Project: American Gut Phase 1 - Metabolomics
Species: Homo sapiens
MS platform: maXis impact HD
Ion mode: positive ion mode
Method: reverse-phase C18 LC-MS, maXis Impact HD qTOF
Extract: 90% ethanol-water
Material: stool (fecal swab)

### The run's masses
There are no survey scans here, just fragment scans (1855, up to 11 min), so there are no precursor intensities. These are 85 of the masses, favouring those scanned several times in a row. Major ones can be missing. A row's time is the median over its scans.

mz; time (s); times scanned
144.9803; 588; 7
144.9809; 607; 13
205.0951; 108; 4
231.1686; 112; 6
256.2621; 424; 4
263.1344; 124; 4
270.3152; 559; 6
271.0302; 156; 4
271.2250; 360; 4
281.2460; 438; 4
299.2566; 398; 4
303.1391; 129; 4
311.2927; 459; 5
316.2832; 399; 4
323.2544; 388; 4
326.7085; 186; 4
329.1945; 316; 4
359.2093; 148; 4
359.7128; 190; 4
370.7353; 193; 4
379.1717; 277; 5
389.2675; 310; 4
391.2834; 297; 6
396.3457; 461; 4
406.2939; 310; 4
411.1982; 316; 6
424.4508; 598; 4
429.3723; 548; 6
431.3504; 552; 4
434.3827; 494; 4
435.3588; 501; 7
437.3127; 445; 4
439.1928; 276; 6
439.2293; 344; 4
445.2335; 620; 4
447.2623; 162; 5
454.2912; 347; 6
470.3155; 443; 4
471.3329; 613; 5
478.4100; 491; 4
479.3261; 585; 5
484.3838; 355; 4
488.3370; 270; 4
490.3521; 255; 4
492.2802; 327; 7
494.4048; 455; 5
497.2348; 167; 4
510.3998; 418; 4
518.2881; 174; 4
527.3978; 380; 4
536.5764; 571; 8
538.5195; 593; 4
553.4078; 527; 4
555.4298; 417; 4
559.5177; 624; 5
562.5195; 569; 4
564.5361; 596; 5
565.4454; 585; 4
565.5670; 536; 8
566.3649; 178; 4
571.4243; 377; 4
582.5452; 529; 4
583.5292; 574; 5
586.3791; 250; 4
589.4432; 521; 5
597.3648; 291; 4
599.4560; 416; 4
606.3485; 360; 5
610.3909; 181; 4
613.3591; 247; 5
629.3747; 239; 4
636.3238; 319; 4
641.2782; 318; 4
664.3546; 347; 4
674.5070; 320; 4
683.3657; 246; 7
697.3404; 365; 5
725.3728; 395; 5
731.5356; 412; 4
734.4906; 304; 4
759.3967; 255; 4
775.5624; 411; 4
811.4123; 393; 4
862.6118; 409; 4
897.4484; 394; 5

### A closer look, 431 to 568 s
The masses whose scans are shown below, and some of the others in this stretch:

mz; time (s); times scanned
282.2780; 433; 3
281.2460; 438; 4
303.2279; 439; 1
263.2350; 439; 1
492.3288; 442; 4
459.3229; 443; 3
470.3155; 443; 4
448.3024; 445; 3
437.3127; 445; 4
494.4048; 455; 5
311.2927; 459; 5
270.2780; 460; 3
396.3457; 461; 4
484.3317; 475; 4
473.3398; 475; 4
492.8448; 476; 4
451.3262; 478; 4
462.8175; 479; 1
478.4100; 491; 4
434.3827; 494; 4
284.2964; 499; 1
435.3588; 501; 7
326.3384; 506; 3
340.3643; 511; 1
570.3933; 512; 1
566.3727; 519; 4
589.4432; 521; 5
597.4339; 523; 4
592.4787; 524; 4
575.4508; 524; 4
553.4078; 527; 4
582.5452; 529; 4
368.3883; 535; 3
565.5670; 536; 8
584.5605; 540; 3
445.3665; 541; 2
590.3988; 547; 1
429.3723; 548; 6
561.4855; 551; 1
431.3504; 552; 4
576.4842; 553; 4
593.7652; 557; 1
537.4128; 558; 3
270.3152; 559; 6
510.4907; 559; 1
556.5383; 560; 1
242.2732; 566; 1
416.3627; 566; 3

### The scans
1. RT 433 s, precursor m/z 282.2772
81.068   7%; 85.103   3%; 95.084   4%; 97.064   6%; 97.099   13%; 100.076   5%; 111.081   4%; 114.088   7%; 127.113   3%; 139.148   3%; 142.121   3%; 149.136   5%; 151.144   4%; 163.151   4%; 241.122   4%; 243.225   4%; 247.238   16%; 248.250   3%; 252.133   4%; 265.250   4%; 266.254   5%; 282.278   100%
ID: The ion is C18H36NO+. A better scan would help confirm this.

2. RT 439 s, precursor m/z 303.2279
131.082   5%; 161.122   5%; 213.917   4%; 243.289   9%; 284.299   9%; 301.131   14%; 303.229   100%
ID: Ion formula probably C18H32NaO2+. A better scan would help confirm this.

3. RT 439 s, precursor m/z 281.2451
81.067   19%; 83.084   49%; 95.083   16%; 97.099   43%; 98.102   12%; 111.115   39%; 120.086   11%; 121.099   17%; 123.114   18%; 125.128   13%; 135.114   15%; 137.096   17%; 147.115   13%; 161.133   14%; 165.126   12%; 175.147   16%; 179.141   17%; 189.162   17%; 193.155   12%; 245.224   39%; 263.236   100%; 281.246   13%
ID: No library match. Formula: undetermined. Precursor loses 2 H2O to 245.224.

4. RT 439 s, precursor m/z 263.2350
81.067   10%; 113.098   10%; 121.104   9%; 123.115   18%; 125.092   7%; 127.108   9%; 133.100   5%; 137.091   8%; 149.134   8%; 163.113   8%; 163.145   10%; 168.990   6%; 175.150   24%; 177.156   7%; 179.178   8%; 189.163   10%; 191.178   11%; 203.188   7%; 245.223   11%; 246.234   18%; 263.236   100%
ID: The ion is C18H31O+. A better scan would help confirm this.

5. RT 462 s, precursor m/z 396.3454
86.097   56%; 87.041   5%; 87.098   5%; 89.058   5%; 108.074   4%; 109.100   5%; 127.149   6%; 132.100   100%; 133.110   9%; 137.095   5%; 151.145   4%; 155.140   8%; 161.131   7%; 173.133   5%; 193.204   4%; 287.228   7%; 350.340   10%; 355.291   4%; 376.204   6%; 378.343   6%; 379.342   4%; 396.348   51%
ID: The ion is C24H46NO3+. A better scan would help confirm this.

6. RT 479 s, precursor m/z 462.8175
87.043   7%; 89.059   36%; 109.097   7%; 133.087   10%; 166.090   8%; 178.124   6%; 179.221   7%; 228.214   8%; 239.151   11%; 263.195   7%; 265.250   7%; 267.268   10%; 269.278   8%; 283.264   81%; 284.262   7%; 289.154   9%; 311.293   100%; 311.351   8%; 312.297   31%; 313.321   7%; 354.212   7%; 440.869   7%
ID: Ion formula probably C14H10Br3O3+. Some main peaks are unassigned, so the spectrum may be mixed.

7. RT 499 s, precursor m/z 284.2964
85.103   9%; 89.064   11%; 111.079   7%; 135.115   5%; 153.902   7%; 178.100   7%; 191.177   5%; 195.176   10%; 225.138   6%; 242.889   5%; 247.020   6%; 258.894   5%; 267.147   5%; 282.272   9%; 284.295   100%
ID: Ion formula probably C18H38NO+. A better scan would help confirm this.

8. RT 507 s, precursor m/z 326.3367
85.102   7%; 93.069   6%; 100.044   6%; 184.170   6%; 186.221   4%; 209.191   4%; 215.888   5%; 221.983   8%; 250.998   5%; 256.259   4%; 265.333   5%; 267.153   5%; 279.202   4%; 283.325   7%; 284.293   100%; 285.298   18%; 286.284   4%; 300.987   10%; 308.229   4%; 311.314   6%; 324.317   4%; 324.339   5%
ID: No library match. Formula: undetermined. Low-mass fragments fit 93.069 C7H9+, 85.102 C6H13+.

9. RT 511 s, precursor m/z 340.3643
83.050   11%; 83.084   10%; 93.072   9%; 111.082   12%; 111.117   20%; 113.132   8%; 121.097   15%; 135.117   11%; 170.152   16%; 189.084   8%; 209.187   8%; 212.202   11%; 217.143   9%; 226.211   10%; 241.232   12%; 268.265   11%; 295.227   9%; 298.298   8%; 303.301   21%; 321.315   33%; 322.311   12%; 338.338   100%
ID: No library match. Formula: undetermined. Low-mass fragments fit 135.117 C10H15+, 113.132 C8H17+, 111.117 C8H15+, 83.050 C5H7O+.

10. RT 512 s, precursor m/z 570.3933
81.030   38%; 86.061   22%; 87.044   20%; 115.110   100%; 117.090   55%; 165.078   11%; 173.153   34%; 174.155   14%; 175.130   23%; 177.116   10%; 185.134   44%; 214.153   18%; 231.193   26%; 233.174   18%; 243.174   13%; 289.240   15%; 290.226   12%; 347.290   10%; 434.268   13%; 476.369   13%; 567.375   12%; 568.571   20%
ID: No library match. Formula: undetermined. Low-mass fragments fit 87.044 C4H7O2+, 86.061 C4H8NO+.

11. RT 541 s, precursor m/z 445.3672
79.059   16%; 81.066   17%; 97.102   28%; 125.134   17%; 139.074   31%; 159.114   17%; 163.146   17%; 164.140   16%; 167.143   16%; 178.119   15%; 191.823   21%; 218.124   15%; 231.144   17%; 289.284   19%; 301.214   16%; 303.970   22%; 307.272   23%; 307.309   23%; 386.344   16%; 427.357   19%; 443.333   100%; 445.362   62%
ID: Ion formula probably C29H49O3+.

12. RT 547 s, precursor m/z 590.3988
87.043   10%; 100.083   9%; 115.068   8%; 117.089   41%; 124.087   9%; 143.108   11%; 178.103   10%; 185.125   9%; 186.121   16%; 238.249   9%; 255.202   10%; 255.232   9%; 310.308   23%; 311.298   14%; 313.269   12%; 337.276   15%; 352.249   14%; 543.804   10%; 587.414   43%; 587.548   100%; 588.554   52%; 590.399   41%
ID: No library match. Formula: undetermined. Low-mass fragments fit 87.043 C4H7O2+.

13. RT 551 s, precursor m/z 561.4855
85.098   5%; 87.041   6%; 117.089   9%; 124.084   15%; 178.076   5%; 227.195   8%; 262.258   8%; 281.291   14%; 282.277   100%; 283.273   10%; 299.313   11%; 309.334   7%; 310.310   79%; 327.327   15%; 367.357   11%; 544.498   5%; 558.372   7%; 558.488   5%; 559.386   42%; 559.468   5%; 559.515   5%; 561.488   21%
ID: Ion formula probably C36H65O4+. A better scan would help confirm this. Some main peaks are unassigned, so the spectrum may be mixed.

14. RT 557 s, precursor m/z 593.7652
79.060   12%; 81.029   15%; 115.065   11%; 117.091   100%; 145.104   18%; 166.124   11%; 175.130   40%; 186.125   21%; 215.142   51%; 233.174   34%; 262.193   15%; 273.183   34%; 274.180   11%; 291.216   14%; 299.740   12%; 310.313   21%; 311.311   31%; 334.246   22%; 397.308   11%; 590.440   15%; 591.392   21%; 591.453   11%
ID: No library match. Formula: undetermined. Low-mass fragments fit 117.091 C6H13O2+.

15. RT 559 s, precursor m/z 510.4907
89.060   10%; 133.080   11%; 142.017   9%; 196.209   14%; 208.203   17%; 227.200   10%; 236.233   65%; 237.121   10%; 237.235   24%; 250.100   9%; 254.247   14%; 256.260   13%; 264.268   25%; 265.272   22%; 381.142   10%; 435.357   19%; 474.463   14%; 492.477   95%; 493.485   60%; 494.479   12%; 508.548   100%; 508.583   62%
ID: The ion is C32H64NO3+. A better scan would help confirm this. Some main peaks are unassigned, so the spectrum may be mixed.

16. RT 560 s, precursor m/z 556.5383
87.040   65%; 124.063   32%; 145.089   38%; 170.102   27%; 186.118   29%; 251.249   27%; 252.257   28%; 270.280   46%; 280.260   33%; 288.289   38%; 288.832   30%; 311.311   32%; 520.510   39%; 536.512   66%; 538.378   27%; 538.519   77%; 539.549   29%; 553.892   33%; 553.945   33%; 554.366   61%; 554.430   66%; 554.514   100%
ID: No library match. Formula: undetermined.

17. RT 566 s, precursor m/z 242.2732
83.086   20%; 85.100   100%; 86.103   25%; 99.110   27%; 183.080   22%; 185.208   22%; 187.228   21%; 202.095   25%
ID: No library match. Formula: undetermined.

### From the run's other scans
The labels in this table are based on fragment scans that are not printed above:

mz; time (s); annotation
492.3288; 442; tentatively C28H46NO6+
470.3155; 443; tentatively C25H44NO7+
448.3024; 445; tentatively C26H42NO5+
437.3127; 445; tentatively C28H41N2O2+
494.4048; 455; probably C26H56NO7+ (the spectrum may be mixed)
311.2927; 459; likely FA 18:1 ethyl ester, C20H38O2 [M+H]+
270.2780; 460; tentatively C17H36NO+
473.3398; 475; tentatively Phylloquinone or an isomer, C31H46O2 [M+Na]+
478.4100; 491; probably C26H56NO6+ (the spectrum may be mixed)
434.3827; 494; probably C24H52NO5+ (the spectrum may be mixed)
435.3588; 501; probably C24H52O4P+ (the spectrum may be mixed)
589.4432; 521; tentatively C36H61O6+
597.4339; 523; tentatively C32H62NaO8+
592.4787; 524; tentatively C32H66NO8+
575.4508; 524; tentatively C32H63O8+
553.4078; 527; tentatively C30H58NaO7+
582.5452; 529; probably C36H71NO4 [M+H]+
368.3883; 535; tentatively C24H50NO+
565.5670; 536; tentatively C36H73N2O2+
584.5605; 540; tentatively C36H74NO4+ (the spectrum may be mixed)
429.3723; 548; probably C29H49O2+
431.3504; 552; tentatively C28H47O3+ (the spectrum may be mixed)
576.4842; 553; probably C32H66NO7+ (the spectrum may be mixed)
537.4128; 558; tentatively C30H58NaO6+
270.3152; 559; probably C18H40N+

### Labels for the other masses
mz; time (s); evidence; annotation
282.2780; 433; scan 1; probably C18H36NO+
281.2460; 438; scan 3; unknown
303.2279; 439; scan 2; tentatively C18H32NaO2+
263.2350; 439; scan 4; probably C18H31O+
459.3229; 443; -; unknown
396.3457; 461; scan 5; probably C24H46NO3+
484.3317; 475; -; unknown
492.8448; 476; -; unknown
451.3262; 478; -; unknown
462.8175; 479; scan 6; tentatively C14H10Br3O3+ (the spectrum may be mixed)
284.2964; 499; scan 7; tentatively C18H38NO+
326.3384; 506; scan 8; unknown
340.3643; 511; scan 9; unknown
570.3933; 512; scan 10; unknown
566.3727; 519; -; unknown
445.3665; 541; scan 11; tentatively C29H49O3+
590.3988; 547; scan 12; unknown
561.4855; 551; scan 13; tentatively C36H65O4+ (the spectrum may be mixed)
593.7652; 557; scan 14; unknown
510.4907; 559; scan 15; probably C32H64NO3+ (the spectrum may be mixed)
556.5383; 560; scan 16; unknown
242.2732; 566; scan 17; unknown
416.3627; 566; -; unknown